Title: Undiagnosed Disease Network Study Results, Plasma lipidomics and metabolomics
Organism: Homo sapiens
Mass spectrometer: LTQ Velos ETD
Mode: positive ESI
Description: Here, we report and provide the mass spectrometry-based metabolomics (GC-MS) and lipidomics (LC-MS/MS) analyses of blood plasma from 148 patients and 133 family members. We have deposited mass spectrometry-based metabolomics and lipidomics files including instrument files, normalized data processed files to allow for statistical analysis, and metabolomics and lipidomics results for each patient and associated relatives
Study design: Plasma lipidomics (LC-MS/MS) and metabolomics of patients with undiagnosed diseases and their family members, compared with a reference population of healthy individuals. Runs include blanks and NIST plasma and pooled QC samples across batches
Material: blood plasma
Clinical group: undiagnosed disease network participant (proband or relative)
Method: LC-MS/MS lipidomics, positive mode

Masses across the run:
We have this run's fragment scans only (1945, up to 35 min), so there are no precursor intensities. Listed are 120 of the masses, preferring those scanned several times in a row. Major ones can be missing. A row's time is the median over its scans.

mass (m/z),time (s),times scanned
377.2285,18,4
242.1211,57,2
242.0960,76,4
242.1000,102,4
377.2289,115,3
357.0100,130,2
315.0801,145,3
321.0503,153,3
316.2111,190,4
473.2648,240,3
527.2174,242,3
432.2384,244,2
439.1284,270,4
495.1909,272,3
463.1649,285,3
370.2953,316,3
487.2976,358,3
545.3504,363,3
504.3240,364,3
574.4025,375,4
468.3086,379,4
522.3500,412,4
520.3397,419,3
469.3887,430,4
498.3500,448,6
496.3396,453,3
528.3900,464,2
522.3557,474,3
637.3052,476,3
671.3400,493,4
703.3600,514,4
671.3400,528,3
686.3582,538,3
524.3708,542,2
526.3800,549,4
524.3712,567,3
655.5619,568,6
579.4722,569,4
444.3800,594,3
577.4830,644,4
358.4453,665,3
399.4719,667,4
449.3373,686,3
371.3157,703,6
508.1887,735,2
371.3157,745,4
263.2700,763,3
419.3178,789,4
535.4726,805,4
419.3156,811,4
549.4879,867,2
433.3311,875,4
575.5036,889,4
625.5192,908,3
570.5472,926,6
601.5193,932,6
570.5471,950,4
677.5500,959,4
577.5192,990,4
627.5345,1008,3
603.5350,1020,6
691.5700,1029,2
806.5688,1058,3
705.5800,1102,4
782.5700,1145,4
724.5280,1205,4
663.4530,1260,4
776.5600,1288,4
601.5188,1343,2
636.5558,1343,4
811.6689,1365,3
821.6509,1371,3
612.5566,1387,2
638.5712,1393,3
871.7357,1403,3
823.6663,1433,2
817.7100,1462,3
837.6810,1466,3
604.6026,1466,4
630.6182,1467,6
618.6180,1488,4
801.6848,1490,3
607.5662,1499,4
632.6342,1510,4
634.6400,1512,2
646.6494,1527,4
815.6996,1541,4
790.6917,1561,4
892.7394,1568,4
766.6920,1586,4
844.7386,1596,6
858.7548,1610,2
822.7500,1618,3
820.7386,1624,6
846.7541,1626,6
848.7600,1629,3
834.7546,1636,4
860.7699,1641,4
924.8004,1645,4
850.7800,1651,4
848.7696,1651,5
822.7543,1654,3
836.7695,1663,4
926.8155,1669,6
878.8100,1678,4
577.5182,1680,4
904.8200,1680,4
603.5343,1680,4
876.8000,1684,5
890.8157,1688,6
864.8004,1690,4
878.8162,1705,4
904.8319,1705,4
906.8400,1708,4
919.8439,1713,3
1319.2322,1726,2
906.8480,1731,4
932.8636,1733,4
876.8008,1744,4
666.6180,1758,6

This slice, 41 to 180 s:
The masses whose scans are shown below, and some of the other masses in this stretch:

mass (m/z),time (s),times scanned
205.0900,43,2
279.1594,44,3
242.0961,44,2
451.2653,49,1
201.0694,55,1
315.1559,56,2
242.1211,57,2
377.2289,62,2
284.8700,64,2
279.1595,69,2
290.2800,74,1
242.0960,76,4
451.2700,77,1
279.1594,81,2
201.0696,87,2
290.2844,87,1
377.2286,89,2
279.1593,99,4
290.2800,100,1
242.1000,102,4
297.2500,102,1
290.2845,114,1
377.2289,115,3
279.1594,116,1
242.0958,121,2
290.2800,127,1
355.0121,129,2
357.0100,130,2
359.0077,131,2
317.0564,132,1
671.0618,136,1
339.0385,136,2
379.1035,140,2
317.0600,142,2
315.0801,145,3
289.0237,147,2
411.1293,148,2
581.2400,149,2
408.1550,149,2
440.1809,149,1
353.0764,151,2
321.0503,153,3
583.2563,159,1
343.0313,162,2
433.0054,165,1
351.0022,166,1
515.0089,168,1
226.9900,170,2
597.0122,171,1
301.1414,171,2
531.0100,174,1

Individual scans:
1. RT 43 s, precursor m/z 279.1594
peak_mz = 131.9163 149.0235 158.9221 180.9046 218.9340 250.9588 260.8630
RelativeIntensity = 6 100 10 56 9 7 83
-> The ion is C16H23O4+. A better scan would help confirm this.

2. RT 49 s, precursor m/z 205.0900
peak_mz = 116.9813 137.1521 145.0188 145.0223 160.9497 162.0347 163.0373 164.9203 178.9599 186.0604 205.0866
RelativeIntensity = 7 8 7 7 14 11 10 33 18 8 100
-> Reads as inorganic or metal-containing ion. A better scan would help confirm this. Confidence 0.74.

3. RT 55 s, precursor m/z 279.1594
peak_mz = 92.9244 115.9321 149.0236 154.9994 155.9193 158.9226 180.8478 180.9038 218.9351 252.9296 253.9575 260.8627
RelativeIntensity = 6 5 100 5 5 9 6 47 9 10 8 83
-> The ion is C16H23O4+. A better scan would help confirm this.

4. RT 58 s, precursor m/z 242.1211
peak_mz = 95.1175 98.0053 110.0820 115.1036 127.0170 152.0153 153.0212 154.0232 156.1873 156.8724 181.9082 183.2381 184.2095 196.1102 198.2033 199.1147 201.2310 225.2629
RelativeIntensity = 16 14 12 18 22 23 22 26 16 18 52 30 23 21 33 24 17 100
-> Tentative composition C12H20NO2S+. A better scan would help confirm this. Much of the strong signal is not assigned to this ion.

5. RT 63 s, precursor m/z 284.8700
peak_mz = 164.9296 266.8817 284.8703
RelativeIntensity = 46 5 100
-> Reads as inorganic or metal-containing ion. Confidence 0.80.

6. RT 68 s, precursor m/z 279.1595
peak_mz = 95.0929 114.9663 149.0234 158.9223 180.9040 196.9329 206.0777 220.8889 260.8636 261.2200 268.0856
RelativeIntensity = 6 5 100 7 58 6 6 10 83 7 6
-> The ion is C16H23O4+. A better scan would help confirm this.

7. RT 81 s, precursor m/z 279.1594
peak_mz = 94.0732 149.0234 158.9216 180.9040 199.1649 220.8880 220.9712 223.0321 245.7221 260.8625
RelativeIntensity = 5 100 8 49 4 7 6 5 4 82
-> The ion is C16H23O4+. A better scan would help confirm this.

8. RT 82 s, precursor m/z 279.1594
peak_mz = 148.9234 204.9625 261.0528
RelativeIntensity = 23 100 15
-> Tentative composition C16H23O4+. A better scan would help confirm this. Much of the strong signal is not assigned to this ion.

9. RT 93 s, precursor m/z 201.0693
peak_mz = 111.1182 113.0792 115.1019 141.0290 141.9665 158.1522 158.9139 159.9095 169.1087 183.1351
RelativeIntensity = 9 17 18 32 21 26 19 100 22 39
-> No confident match or formula.

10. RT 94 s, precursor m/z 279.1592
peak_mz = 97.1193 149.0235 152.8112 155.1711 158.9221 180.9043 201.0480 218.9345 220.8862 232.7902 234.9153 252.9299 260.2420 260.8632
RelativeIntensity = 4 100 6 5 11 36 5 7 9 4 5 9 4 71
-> The ion is C16H23O4+. A better scan would help confirm this.

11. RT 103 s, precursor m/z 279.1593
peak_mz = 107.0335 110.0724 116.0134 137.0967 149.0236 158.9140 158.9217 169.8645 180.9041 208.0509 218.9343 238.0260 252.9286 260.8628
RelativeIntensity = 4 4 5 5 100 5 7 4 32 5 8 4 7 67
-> Likely formula C16H22O4 ([M+H]+, ion C16H23O4+). Confidence 0.84. Likely class: Benzene and substituted derivatives.
Peaks: 149.0236 C8H5O3+; 137.0967 C9H13O+; 107.0335 C3H7O4+

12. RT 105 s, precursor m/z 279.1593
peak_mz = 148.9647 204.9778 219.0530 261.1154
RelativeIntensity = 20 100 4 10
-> The ion is C16H23O4+. A better scan would help confirm this. Much of the strong signal is not assigned to this ion.

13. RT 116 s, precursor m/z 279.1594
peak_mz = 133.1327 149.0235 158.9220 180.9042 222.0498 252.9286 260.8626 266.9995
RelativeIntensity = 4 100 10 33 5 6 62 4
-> Likely formula C16H22O4 ([M+H]+, ion C16H23O4+). A better scan would help confirm this. Confidence 0.72.
Possible structures for C16H22O4 [M+H]+ (probability): Dibutyl phthalate, CCCCOC(=O)c1ccccc1C(=O)OCCCC, p=0.25; Diisobutyl phthalate, CC(C)COC(=O)c1ccccc1C(=O)OCC(C)C, p=0.06; Octyl hydrogen phthalate, CCCCCCCCOC(=O)c1ccccc1C(=O)O, p=0.05; none of these, p=0.64
Peaks: 149.0235 C8H5O3+

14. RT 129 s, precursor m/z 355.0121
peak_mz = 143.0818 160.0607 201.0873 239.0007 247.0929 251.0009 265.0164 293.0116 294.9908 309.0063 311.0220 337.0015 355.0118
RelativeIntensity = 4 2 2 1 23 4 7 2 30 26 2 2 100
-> Losses from the precursor: CH2O2 to 309.0063, C2H4O2 to 294.9908. By mass alone: 143.0818 C6H11N2O2+.

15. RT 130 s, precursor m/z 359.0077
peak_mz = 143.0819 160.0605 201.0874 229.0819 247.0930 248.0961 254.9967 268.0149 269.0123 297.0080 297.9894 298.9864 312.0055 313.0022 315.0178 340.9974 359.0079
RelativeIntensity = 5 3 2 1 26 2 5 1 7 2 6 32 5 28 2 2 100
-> Losses from the precursor: CH2O2 to 313.0022, C2H4O2 to 298.9864. By mass alone: 143.0819 C6H11N2O2+.

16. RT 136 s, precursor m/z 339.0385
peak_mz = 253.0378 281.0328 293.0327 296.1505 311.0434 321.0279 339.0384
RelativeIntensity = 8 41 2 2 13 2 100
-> Reads as metal adduct ion. Confidence 0.63.

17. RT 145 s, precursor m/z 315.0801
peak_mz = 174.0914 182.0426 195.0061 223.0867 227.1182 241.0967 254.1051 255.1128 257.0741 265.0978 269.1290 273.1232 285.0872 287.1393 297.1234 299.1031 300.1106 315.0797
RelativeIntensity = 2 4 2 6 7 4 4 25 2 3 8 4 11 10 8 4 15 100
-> Tentative composition C10H16N2NaO8+. Another ion of the same compound would help confirm this.

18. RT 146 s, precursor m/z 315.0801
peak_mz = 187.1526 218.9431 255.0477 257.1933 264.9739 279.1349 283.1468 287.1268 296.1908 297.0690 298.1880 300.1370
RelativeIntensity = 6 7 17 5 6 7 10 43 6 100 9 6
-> Tentative composition C16H15N2O3S+. Confidence 0.54.
Peaks: 297.0690 C16H13N2O2S+ (loss of H2O); 255.0477 C15H11O2S+ (loss of CH4N2O)

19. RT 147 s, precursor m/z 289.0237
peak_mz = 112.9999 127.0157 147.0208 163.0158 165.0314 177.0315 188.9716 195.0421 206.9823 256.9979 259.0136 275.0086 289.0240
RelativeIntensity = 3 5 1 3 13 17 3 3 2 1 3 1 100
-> Likely COP1(=O)OCC2(CO1)COP(=O)(OC)OC2 (C7H14O8P2, [M+H]+). Confidence 0.78.
Possible structures for C7H14O8P2 [M+H]+ (probability): COP1(=O)OCC2(CO1)COP(=O)(OC)OC2, p=0.78; none of these, p=0.22
Peaks: 289.0240 C7H15O8P2+ (precursor); 275.0086 C6H13O8P2+ (loss of CH2); 259.0136 C6H13O7P2+ (loss of CH2O); 256.9979 C6H11O7P2+ (loss of CH4O); 206.9823 C2H9O7P2+ (loss of C5H6O); 195.0421 C6H12O5P+ (loss of CH3O3P); 188.9716 C2H7O6P2+; 177.0315 C6H10O4P+; 165.0314 C5H10O4P+; 163.0158 C5H8O4P+; 147.0208 C5H8O3P+; 127.0157 C2H8O4P+; 112.9999 CH6O4P+

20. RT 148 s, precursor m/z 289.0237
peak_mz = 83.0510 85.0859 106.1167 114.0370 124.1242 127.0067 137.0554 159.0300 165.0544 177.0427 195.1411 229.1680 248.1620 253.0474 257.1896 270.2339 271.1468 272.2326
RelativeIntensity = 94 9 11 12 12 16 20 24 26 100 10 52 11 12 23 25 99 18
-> The ion is C7H15O8P2+. A better scan would help confirm this. Much of the strong signal is not assigned to this ion.

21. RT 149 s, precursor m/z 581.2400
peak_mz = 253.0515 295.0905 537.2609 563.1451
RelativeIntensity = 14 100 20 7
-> Tentative composition C33H33N4O6+. A better scan would help confirm this.

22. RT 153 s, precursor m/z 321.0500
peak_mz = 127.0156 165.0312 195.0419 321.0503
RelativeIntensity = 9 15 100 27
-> Formula candidates: C8H19O9P2+, score 0.70; C14H15ClNaO5+, score 0.15. Top candidate: [M+H]+ of C8H18O9P2. Under C8H19O9P2+: fragments: 195.0419 C6H12O5P+, 165.0312 C5H10O4P+, 127.0156 C2H8O4P+.

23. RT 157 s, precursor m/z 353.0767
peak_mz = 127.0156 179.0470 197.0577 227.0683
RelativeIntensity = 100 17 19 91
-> Likely formula C9H22O10P2 ([M+H]+, ion C9H23O10P2+). Confidence 0.83.
Possible structures for C9H22O10P2 [M+H]+ (probability): COP(=O)(OC)OCC(CO)(CO)COP(=O)(OC)OC (in silico), p=0.18; none of these, p=0.82
Peaks: 227.0683 C7H16O6P+; 197.0577 C6H14O5P+; 179.0470 C6H12O4P+; 127.0156 C2H8O4P+

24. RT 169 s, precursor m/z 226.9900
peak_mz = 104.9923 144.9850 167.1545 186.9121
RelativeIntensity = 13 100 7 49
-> Reads as inorganic or metal-containing ion. Confidence 0.80.

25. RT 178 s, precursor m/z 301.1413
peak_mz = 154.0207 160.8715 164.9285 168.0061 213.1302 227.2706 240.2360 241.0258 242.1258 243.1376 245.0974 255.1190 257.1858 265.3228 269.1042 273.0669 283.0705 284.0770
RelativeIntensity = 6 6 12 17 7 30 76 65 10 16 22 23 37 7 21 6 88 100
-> Tentative composition C16H22NaO4+. A better scan would help confirm this. Much of the strong signal is not assigned to this ion.

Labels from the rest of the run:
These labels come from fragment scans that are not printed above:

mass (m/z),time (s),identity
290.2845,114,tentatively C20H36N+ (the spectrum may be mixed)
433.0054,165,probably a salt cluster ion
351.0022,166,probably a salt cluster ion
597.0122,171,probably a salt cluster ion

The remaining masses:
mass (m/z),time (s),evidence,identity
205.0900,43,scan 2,probably an inorganic or metal-containing ion
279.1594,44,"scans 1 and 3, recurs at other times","probably C16H23O4+ (perhaps background, or a peak's tail)"
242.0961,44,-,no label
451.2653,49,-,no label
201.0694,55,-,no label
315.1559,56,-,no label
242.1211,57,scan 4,tentatively C12H20NO2S+ (the spectrum may be mixed)
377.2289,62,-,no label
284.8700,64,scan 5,probably an inorganic or metal-containing ion
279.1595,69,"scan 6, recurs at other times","probably C16H23O4+ (perhaps background, or a peak's tail)"
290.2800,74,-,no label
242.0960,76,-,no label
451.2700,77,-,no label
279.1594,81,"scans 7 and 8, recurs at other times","probably C16H23O4+ (perhaps background, or a peak's tail)"
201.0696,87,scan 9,no label
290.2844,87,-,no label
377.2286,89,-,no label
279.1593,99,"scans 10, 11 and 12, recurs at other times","probably C16H22O4 [M+H]+ (perhaps background, or a peak's tail)"
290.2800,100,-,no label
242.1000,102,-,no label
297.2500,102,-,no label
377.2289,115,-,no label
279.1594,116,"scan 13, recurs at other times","probably C16H22O4 [M+H]+ (perhaps background, or a peak's tail)"
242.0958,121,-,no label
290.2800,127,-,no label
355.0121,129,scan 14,no label
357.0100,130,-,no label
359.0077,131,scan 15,no label
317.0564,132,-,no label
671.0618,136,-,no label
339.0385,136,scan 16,probably a metal adduct ion
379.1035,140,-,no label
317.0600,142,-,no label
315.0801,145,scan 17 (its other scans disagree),tentatively C10H16N2NaO8+
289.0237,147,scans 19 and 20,"likely COP1(=O)OCC2(CO1)COP(=O)(OC)OC2, C7H14O8P2 [M+H]+, usually a lab contaminant"
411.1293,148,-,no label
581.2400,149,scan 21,tentatively C33H33N4O6+
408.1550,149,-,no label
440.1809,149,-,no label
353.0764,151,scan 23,probably C9H22O10P2 [M+H]+
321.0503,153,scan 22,no label
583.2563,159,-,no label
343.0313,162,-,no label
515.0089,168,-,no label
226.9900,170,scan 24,probably an inorganic or metal-containing ion
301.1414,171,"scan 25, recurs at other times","tentatively C16H22NaO4+ (the spectrum may be mixed) (perhaps background, or a peak's tail)"
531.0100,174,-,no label